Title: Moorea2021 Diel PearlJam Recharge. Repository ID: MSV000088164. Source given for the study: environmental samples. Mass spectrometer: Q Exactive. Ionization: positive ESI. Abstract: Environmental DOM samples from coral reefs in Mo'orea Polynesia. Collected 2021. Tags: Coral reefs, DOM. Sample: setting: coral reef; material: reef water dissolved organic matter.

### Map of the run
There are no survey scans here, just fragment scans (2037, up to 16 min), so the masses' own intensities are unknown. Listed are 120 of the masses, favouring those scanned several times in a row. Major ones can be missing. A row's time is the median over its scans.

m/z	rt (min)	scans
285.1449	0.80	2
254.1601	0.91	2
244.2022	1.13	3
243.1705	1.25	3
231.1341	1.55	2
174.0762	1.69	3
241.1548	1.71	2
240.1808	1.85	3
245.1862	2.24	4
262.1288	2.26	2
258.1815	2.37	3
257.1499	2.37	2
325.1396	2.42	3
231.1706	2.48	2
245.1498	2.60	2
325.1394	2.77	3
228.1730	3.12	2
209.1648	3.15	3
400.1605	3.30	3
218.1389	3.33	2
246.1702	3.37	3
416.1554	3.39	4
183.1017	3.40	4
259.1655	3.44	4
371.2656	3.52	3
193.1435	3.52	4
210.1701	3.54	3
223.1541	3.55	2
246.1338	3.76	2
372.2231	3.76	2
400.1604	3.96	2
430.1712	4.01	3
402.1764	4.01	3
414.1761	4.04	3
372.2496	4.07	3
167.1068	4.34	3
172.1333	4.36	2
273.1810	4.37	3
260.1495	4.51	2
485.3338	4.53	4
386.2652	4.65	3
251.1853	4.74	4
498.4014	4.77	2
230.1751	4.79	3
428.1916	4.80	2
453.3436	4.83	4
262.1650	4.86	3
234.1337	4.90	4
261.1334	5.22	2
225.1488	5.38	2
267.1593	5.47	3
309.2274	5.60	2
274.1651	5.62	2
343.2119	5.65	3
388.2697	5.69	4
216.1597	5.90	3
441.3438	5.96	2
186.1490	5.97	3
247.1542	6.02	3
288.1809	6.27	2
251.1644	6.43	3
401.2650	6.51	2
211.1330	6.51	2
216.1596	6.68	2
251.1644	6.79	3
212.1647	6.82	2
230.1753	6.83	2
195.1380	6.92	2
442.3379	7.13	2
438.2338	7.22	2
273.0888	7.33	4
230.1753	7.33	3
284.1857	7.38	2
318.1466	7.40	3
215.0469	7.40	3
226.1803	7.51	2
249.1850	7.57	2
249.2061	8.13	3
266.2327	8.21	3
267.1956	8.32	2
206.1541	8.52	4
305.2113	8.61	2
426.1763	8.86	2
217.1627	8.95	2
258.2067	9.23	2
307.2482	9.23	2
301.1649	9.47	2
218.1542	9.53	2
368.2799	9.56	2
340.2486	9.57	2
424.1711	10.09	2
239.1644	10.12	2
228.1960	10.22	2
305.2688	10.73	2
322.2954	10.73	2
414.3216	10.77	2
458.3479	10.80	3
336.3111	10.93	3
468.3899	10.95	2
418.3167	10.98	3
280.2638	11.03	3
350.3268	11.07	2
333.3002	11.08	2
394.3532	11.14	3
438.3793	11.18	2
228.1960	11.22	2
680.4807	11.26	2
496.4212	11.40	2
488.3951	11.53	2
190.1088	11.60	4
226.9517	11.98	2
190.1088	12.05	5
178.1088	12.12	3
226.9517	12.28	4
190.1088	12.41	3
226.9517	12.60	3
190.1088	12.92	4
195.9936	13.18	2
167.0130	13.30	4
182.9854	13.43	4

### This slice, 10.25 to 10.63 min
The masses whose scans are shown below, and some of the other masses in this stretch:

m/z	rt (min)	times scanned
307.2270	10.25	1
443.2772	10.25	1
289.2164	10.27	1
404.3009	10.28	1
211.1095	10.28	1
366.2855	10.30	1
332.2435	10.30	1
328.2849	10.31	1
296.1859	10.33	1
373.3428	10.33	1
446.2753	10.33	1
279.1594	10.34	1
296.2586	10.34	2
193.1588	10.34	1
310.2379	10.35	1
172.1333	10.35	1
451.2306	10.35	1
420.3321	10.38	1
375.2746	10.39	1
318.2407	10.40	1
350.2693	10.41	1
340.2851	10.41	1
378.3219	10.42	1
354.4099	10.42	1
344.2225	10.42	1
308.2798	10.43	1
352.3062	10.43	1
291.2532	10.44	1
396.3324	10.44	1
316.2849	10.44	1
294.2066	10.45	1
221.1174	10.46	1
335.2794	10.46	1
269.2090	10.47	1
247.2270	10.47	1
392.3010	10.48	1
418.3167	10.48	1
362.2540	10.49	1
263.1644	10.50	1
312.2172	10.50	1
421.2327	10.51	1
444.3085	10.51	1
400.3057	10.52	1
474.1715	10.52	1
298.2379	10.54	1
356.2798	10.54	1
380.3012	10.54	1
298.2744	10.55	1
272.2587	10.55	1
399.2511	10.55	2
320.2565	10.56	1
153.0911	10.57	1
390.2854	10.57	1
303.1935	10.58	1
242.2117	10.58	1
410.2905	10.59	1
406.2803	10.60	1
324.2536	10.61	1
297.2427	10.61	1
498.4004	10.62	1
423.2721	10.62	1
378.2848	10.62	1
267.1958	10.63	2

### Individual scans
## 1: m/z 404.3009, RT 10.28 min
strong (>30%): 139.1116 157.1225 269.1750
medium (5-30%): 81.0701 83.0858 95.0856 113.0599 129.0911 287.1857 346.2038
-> Best ion formula, uncertain: C21H42NO6+. Another ion of the same compound would help confirm this. Estimated probability 0.73.
Assigned peaks: 81.0701 C6H9+; 83.0858 C6H11+; 95.0856 C7H11+; 113.0599 C6H9O2+; 129.0911 C7H13O2+; 139.1116 C9H15O+; 157.1225 C9H17O2+; 287.1857 C15H27O5+

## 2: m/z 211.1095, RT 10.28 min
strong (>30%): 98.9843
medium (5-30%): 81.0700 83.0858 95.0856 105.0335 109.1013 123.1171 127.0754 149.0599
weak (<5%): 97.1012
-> C8H20O4P+; most likely C8H19O4P as [M+H]+. No structure assigned. Estimated probability 0.80.
Assigned peaks: 81.0700 C6H9+; 83.0858 C6H11+; 95.0856 C7H11+; 98.9843 H4O4P+; 109.1013 C8H13+

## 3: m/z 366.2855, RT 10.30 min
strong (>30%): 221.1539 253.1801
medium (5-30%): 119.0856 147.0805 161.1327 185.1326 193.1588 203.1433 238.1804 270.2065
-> Best ion formula, uncertain: C18H40NO6+. Another ion of the same compound would help confirm this. Estimated probability 0.83.
Assigned peaks: 119.0856 C9H11+; 147.0805 C10H11O+; 161.1327 C12H17+; 185.1326 C14H17+; 193.1588 C13H21O+; 253.1801 C15H25O3+; 270.2065 C15H28NO3+

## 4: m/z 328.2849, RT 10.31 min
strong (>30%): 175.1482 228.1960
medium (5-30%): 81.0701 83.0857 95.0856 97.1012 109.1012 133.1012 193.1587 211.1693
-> The ion is C19H38NO3+. A better scan would help confirm this. Estimated probability 0.98.
Assigned peaks: 81.0701 C6H9+; 83.0857 C6H11+; 95.0856 C7H11+; 97.1012 C7H13+; 109.1012 C8H13+; 133.1012 C10H13+; 175.1482 C13H19+; 211.1693 C13H23O2+; 228.1960 C13H26NO2+

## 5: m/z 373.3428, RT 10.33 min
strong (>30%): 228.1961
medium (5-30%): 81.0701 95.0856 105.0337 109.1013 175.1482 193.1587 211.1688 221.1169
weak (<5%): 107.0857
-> Formula candidates: C21H45N2O3+ 0.55. If C21H45N2O3+: assigned ions: 228.1961 C13H26NO2+, 193.1587 C13H21O+, 175.1482 C13H19+, 109.1013 C8H13+, 105.0337 C7H5O+, 95.0856 C7H11+, 81.0701 C6H9+.

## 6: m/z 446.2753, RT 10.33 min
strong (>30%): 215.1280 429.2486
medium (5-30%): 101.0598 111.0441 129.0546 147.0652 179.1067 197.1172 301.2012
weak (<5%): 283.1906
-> The ion is C22H40NO8+. Estimated probability 1.00.
Assigned peaks: 101.0598 C5H9O2+; 111.0441 C6H7O2+; 129.0546 C6H9O3+; 147.0652 C6H11O4+; 179.1067 C11H15O2+; 197.1172 C11H17O3+; 215.1280 C11H19O4+; 283.1906 C16H27O4+; 301.2012 C16H29O5+; 429.2486 C22H37O8+

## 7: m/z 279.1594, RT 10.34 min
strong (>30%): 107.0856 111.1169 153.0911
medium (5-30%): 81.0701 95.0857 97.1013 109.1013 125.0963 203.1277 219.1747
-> The ion is C16H23O4+. Estimated probability 1.00.
Assigned peaks: 81.0701 C6H9+; 95.0857 C7H11+; 97.1013 C7H13+; 107.0856 C8H11+; 109.1013 C8H13+; 111.1169 C8H15+; 125.0963 C8H13O+; 153.0911 C9H13O2+; 203.1277 C10H19O4+

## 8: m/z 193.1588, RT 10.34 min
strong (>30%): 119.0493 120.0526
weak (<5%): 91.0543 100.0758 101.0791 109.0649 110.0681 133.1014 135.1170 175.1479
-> The ion is C13H21O+. Another ion of the same compound would help confirm this. Much of the strong signal is not assigned to this ion.

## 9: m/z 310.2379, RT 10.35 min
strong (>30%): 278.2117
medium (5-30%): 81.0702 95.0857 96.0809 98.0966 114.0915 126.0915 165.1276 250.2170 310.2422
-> The ion is C18H32NO3+. Estimated probability 0.98.
Assigned peaks: 81.0702 C6H9+; 95.0857 C7H11+; 96.0809 C6H10N+; 98.0966 C6H12N+; 114.0915 C6H12NO+; 126.0915 C7H12NO+; 165.1276 C11H17O+; 250.2170 C16H28NO+; 278.2117 C17H28NO2+

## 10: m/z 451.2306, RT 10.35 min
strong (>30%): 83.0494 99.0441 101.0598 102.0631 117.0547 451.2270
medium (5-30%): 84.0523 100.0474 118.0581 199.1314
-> By mass alone: 117.0547 C5H9O3+, 101.0598 C5H9O2+, 99.0441 C5H7O2+, 83.0494 C5H7O+. Formula candidates: C22H36NaO8+ 0.34.

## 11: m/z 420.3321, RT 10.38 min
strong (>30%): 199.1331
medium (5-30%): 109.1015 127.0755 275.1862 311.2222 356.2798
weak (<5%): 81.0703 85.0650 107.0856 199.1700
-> Formula candidates: C22H46NO6+ 0.78. The first would be C22H42O6 as [M+NH4]+. If C22H46NO6+: peaks explained: 356.2798 C20H38NO4+, 275.1862 C14H27O5+, 199.1700 C12H23O2+, 199.1331 C11H19O3+, 127.0755 C7H11O2+, 109.1015 C8H13+, 107.0856 C8H11+, 85.0650 C5H9O+, 81.0703 C6H9+.

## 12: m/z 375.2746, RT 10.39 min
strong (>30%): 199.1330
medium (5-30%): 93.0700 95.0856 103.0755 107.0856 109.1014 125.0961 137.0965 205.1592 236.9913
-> Best ion formula, uncertain: C20H39O6+. Estimated probability 0.72.
Assigned peaks: 93.0700 C7H9+; 95.0856 C7H11+; 103.0755 C5H11O2+; 107.0856 C8H11+; 109.1014 C8H13+; 125.0961 C8H13O+; 137.0965 C9H13O+; 199.1330 C11H19O3+; 205.1592 C14H21O+

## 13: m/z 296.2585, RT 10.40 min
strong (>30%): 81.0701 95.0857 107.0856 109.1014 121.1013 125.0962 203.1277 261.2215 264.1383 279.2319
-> The ion is C18H34NO2+. Estimated probability 0.97.
Assigned peaks: 81.0701 C6H9+; 95.0857 C7H11+; 107.0856 C8H11+; 109.1014 C8H13+; 121.1013 C9H13+; 125.0962 C8H13O+; 261.2215 C18H29O+; 279.2319 C18H31O2+

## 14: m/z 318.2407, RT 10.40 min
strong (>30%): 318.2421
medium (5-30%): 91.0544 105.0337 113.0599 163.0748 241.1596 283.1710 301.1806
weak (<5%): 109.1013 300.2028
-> The ion is C18H33NNaO2+. Another ion of the same compound would help confirm this. Estimated probability 0.93.
Assigned peaks: 91.0544 C7H7+; 105.0337 C7H5O+; 109.1013 C8H13+; 113.0599 C6H9O2+; 318.2421 C18H33NNaO2+ (precursor)

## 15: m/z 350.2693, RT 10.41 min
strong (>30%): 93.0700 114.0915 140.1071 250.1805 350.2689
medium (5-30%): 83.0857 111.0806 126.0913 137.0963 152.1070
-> The ion is C21H36NO3+. Estimated probability 1.00.
Assigned peaks: 83.0857 C6H11+; 93.0700 C7H9+; 111.0806 C7H11O+; 114.0915 C6H12NO+; 126.0913 C7H12NO+; 137.0963 C9H13O+; 140.1071 C8H14NO+; 152.1070 C9H14NO+; 250.1805 C15H24NO2+; 350.2689 C21H36NO3+ (precursor)

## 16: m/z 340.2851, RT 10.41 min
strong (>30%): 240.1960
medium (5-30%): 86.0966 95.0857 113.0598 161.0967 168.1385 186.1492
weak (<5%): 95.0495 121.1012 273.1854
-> The ion is C20H38NO3+. Estimated probability 0.97.
Assigned peaks: 86.0966 C5H12N+; 95.0495 C6H7O+; 95.0857 C7H11+; 113.0598 C6H9O2+; 121.1012 C9H13+; 161.0967 C11H13O+; 168.1385 C10H18NO+; 186.1492 C10H20NO2+; 240.1960 C14H26NO2+

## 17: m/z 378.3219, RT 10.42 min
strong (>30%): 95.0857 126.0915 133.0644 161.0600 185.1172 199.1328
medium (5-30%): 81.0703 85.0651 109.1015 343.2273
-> Best ion formula, uncertain: C20H44NO5+. Estimated probability 0.53.
Assigned peaks: 81.0703 C6H9+; 85.0651 C5H9O+; 95.0857 C7H11+; 109.1015 C8H13+; 126.0915 C7H12NO+; 133.0644 C9H9O+; 185.1172 C10H17O3+; 199.1328 C11H19O3+

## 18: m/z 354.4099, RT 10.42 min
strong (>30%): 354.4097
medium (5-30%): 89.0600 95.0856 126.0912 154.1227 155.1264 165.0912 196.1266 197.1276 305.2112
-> By mass alone: 154.1227 C9H16NO+, 126.0912 C7H12NO+, 95.0856 C7H11+, 89.0600 C4H9O2+. Often a marker: 89.0600 (polyethylene glycol unit); isomers are possible.

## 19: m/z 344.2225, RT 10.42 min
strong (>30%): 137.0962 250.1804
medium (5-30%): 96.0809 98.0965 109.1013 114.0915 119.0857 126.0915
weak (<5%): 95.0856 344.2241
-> The ion is C21H30NO3+. Estimated probability 0.97.
Assigned peaks: 95.0856 C7H11+; 96.0809 C6H10N+; 98.0965 C6H12N+; 109.1013 C8H13+; 114.0915 C6H12NO+; 119.0857 C9H11+; 126.0915 C7H12NO+; 137.0962 C9H13O+; 250.1804 C15H24NO2+; 344.2241 C21H30NO3+ (precursor)

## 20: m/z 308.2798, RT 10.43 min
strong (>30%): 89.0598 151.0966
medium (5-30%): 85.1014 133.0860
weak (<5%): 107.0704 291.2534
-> Tentatively 2-[2-(2-decoxyethoxy)ethoxy]ethanol, CCCCCCCCCCOCCOCCOCCO or a related isomer (C16H34O4, [M+NH4]+). Estimated probability 0.56. Likely class: Organooxygen compounds.
Assigned peaks: 85.1014 C6H13+; 107.0704 C4H11O3+; 151.0966 C6H15O4+; 291.2534 C16H35O4+

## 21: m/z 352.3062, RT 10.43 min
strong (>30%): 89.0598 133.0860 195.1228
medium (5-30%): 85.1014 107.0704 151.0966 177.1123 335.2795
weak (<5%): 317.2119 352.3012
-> C18H42NO5+; most likely C18H38O5 as [M+NH4]+. No structure assigned. Estimated probability 0.98. Likely class: Organooxygen compounds.
Structure candidates for C18H38O5 [M+NH4]+, most likely first: 2-[2-[2-(2-decoxyethoxy)ethoxy]ethoxy]ethanol, CCCCCCCCCCOCCOCCOCCOCCO (37%); 2-[2-[2-[2-(8-methylnonoxy)ethoxy]ethoxy]ethoxy]ethanol, CC(C)CCCCCCCOCCOCCOCCOCCO (5%); something else (58%)
Assigned peaks: 85.1014 C6H13+; 107.0704 C4H11O3+; 151.0966 C6H15O4+; 195.1228 C8H19O5+; 335.2795 C18H39O5+

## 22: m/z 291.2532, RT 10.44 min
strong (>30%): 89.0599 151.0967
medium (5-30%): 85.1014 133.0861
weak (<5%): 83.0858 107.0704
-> Appears at about the same time as scan 20, and the two masses fit one molecule, C16H34O4, as [M+NH4]+ there and [M+H]+ here. So this ion is probably C16H35O4+.
Assigned peaks: 85.1014 C6H13+; 107.0704 C4H11O3+; 151.0967 C6H15O4+

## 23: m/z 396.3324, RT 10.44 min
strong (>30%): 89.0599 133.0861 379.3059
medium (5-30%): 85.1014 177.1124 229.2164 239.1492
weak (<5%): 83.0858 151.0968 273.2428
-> Tentatively 2-[2-[2-[2-(2-decoxyethoxy)ethoxy]ethoxy]ethoxy]ethanol, CCCCCCCCCCOCCOCCOCCOCCOCCO or a related isomer (C20H42O6, [M+NH4]+). Estimated probability 0.51. Likely class: Organooxygen compounds.
Assigned peaks: 85.1014 C6H13+; 89.0599 C4H9O2+; 133.0861 C6H13O3+; 151.0968 C6H15O4+; 177.1124 C8H17O4+; 239.1492 C10H23O6+; 379.3059 C20H43O6+

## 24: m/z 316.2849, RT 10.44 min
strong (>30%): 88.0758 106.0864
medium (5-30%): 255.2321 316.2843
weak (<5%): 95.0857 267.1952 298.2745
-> Tentatively N,N-bis(2-hydroxyethyl)tetradecanamide, CCCCCCCCCCCCCC(=O)N(CCO)CCO or a related isomer (C18H37NO3, [M+H]+). Estimated probability 0.55. Likely class: Fatty Acyls.
Assigned peaks: 88.0758 C4H10NO+; 106.0864 C4H12NO2+; 255.2321 C16H31O2+; 316.2843 C18H38NO3+ (precursor)

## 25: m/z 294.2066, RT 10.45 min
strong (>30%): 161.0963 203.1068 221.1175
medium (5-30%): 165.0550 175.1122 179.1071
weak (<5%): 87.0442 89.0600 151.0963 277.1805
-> The ion is C17H28NO3+. Estimated probability 1.00.
Assigned peaks: 161.0963 C11H13O+; 165.0550 C9H9O3+; 175.1122 C12H15O+; 179.1071 C11H15O2+; 221.1175 C13H17O3+

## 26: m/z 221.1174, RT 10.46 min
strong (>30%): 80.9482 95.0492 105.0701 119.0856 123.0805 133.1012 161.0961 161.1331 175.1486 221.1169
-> The ion is C13H17O3+. Estimated probability 1.00.
Assigned peaks: 95.0492 C6H7O+; 105.0701 C8H9+; 119.0856 C9H11+; 123.0805 C8H11O+; 133.1012 C10H13+; 161.0961 C11H13O+; 221.1169 C13H17O3+ (precursor)

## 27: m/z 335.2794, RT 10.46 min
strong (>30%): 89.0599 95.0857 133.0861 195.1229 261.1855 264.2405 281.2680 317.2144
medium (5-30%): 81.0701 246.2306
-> Comes out with scan 21, and the two masses fit one molecule, C18H38O5, as [M+NH4]+ there and [M+H]+ here. So this ion is probably C18H39O5+.
Structure candidates for C18H38O5 [M+H]+, most likely first: 2-[2-[2-(2-decoxyethoxy)ethoxy]ethoxy]ethanol, CCCCCCCCCCOCCOCCOCCOCCO (20%); something else (80%)
Assigned peaks: 81.0701 C6H9+; 95.0857 C7H11+; 195.1229 C8H19O5+

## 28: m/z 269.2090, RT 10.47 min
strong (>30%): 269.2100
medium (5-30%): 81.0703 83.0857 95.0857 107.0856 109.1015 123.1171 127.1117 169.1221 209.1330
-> C14H30NaO3+; most likely C14H30O3 as [M+Na]+. No structure assigned. Another ion of the same compound would help confirm this. Estimated probability 0.82.
Assigned peaks: 81.0703 C6H9+; 83.0857 C6H11+; 95.0857 C7H11+; 107.0856 C8H11+; 109.1015 C8H13+; 123.1171 C9H15+; 127.1117 C8H15O+; 269.2100 C14H30NaO3+ (precursor)

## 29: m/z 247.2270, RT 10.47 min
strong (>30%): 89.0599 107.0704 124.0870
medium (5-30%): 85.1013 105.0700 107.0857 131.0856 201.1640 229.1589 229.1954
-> Appears at about the same time as scan 28, and together they fit one molecule, C14H30O3, as [M+Na]+ there and [M+H]+ here. The ion is then C14H31O3+.

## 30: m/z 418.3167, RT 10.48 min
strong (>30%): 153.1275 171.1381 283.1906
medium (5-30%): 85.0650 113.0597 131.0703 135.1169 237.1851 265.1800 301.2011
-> Best ion formula, uncertain: C22H44NO6+. Estimated probability 0.67.
Assigned peaks: 85.0650 C5H9O+; 113.0597 C6H9O2+; 131.0703 C6H11O3+; 135.1169 C10H15+; 153.1275 C10H17O+; 171.1381 C10H19O2+; 301.2011 C16H29O5+

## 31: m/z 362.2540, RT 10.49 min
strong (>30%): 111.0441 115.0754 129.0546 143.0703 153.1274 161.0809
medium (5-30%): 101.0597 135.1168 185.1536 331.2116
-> The ion is C18H36NO6+. Estimated probability 1.00. Likely class: Fatty Acyls.
Assigned peaks: 101.0597 C5H9O2+; 111.0441 C6H7O2+; 115.0754 C6H11O2+; 129.0546 C6H9O3+; 135.1168 C10H15+; 143.0703 C7H11O3+; 153.1274 C10H17O+; 161.0809 C7H13O4+; 185.1536 C11H21O2+; 331.2116 C17H31O6+

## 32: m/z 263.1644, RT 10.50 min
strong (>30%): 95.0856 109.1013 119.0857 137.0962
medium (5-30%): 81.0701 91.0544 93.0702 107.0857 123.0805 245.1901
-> The ion is C16H23O3+. Estimated probability 1.00.
Assigned peaks: 81.0701 C6H9+; 91.0544 C7H7+; 93.0702 C7H9+; 95.0856 C7H11+; 107.0857 C8H11+; 109.1013 C8H13+; 119.0857 C9H11+; 123.0805 C8H11O+; 137.0962 C9H13O+

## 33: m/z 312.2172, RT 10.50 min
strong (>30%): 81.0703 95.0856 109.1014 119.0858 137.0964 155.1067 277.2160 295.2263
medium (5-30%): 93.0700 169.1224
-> The ion is C17H30NO4+. Estimated probability 1.00.
Assigned peaks: 81.0703 C6H9+; 93.0700 C7H9+; 95.0856 C7H11+; 109.1014 C8H13+; 119.0858 C9H11+; 137.0964 C9H13O+; 155.1067 C9H15O2+; 169.1224 C10H17O2+

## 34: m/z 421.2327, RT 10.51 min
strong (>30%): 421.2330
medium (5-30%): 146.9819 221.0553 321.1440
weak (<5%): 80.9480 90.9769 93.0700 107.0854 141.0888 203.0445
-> C18H39NaO7P+; most likely C18H39O7P as [M+Na]+. No structure assigned. Estimated probability 1.00. Likely class: Organic phosphoric acids and derivatives.
Structure candidates for C18H39O7P [M+Na]+, most likely first: Tri(butoxyethyl)phosphate, CCCCOCCOP(=O)(OCCOCCCC)OCCOCCCC (17%); something else (83%)
Assigned peaks: 141.0888 C6H14NaO2+; 146.9819 C2H5NaO4P+; 203.0445 C6H13NaO4P+; 221.0553 C6H15NaO5P+; 321.1440 C12H27NaO6P+; 421.2330 C18H39NaO7P+ (precursor)

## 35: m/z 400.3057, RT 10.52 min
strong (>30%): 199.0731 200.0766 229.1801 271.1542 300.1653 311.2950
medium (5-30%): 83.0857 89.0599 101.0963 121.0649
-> C22H42NO5+; most likely C22H38O5 as [M+NH4]+. No structure assigned. Estimated probability 0.96.
Structure candidates for C22H38O5 [M+NH4]+, most likely first: Triton X-45(n=4), CC(C)(C)CC(C)(C)c1ccc(OCCOCCOCCOCCO)cc1 (11%); something else (89%)
Assigned peaks: 83.0857 C6H11+; 101.0963 C6H13O+; 121.0649 C8H9O+; 229.1801 C13H25O3+; 271.1542 C14H23O5+; 311.2950 C20H39O2+

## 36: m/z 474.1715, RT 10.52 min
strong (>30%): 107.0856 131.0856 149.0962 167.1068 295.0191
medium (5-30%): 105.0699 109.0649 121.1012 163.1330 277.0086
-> By mass alone: 163.1330 C8H19O3+, 149.0962 C10H13O+, 131.0856 C10H11+, 121.1012 C9H13+, 109.0649 C7H9O+, 107.0856 C8H11+, 105.0699 C8H9+.

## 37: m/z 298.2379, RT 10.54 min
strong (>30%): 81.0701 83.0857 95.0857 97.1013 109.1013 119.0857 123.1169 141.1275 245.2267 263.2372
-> The ion is C17H32NO3+. Estimated probability 0.99.
Assigned peaks: 81.0701 C6H9+; 83.0857 C6H11+; 95.0857 C7H11+; 97.1013 C7H13+; 109.1013 C8H13+; 119.0857 C9H11+; 123.1169 C9H15+; 141.1275 C9H17O+

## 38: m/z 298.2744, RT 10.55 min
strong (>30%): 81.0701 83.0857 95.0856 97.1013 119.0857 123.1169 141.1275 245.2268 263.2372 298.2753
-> The ion is C18H36NO2+. Estimated probability 1.00. Likely class: Fatty Acyls.
Assigned peaks: 81.0701 C6H9+; 83.0857 C6H11+; 95.0856 C7H11+; 97.1013 C7H13+; 119.0857 C9H11+; 123.1169 C9H15+; 141.1275 C9H17O+; 245.2268 C18H29+; 263.2372 C18H31O+; 298.2753 C18H36NO2+ (precursor)

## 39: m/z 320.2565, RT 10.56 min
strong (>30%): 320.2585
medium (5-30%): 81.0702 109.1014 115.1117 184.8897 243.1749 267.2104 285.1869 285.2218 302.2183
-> By mass alone: 115.1117 C7H15O+, 109.1014 C8H13+, 81.0702 C6H9+.

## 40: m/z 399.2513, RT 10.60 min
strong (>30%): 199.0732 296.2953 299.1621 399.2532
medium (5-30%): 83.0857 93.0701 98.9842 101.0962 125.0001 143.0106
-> Appears at about the same time as scan 34, and together they fit one molecule, C18H39O7P, as [M+Na]+ there and [M+H]+ here. Likely Tri(butoxyethyl)phosphate, CCCCOCCOP(=O)(OCCOCCCC)OCCOCCCC (C18H39O7P, [M+H]+). Estimated probability 0.90. Likely class: Organic phosphoric acids and derivatives.
Structure candidates for C18H39O7P [M+H]+, most likely first: Tri(butoxyethyl)phosphate, CCCCOCCOP(=O)(OCCOCCCC)OCCOCCCC (90%); something else (10%)
Assigned peaks: 83.0857 C6H11+; 93.0701 C7H9+; 98.9842 H4O4P+; 101.0962 C6H13O+ (*CCOCCCC); 125.0001 C2H6O4P+; 143.0106 C2H8O5P+; 199.0732 C6H16O5P+; 299.1621 C12H28O6P+ (*OP(=O)(OCCOCCCC)OCCOCCCC); 399.2532 C18H40O7P+ (precursor)

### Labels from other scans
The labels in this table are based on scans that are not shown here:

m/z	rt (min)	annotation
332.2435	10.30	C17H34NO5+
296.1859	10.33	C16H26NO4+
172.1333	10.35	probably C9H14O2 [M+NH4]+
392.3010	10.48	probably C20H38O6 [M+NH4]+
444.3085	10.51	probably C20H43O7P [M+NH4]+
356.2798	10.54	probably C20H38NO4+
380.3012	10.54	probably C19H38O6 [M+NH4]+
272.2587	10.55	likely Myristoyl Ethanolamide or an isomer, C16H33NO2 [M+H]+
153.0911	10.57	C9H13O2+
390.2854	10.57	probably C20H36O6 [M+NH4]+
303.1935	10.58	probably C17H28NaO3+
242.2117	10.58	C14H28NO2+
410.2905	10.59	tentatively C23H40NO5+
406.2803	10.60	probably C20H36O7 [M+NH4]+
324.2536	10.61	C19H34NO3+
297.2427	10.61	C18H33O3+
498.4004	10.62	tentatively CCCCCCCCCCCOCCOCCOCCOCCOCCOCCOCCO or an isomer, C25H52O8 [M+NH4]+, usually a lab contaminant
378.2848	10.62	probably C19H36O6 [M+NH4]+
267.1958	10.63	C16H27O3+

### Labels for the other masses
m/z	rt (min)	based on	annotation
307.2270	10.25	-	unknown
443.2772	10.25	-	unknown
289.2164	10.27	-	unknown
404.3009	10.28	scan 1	tentatively C21H42NO6+
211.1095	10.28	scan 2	probably C8H19O4P [M+H]+
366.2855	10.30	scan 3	tentatively C18H40NO6+
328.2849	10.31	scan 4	probably C19H38NO3+
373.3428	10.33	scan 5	unknown
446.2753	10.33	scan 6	C22H40NO8+
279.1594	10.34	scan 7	C16H23O4+
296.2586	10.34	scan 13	C18H34NO2+
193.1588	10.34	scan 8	probably C13H21O+ (the spectrum may be mixed)
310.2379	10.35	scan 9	C18H32NO3+
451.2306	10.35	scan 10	unknown
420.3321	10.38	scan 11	unknown
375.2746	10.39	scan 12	tentatively C20H39O6+
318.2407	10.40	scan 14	probably C18H33NNaO2+
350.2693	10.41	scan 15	C21H36NO3+
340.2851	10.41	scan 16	C20H38NO3+
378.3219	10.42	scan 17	tentatively C20H44NO5+
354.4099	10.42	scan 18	unknown
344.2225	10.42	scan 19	C21H30NO3+
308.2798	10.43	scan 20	tentatively 2-[2-(2-decoxyethoxy)ethoxy]ethanol or an isomer, C16H34O4 [M+NH4]+, usually a lab contaminant
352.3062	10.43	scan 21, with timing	probably [M+NH4]+ of the molecule that gives 335.2794 (C18H38O5)
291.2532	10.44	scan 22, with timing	probably [M+H]+ of the molecule that gives 308.2798 (tentatively 2-[2-(2-decoxyethoxy)ethoxy]ethanol or an isomer), usually a lab contaminant
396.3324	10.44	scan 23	tentatively 2-[2-[2-[2-(2-decoxyethoxy)ethoxy]ethoxy]ethoxy]ethanol or an isomer, C20H42O6 [M+NH4]+, usually a lab contaminant
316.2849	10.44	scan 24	tentatively N,N-bis(2-hydroxyethyl)tetradecanamide or an isomer, C18H37NO3 [M+H]+, usually a lab contaminant
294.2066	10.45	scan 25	C17H28NO3+
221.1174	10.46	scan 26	C13H17O3+
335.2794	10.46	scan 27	probably C18H38O5 [M+H]+
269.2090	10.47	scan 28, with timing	probably [M+Na]+ of the molecule that gives 247.2270 (C14H30O3)
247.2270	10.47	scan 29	probably C14H30O3 [M+H]+
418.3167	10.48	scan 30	tentatively C22H44NO6+
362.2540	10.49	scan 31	C18H36NO6+
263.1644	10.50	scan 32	C16H23O3+
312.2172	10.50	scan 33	C17H30NO4+
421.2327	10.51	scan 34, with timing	probably [M+Na]+ of the molecule that gives 399.2511 (likely Tri(butoxyethyl)phosphate), usually a lab contaminant
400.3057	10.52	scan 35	probably C22H38O5 [M+NH4]+
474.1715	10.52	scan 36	unknown
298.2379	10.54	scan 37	C17H32NO3+
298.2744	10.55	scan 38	C18H36NO2+
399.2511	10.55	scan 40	likely Tri(butoxyethyl)phosphate, C18H39O7P [M+H]+, usually a lab contaminant
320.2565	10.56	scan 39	unknown
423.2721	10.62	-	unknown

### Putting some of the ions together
- At 10.43 min, 2 masses probably come from one molecule, tentatively 2-[2-(2-decoxyethoxy)ethoxy]ethanol or an isomer (C16H34O4), usually a lab contaminant: 308.2798 [M+NH4]+ and 291.2532 [M+H]+.
- At 10.46 min, 2 masses probably come from one molecule, C18H38O5: 335.2794 [M+H]+ and 352.3062 [M+NH4]+.
- At 10.47 min, 2 masses probably come from one molecule, C14H30O3: 247.2270 [M+H]+ and 269.2090 [M+Na]+.
- At 10.55 min, 2 masses probably come from one molecule, likely Tri(butoxyethyl)phosphate (C18H39O7P), usually a lab contaminant: 399.2511 [M+H]+ and 421.2327 [M+Na]+.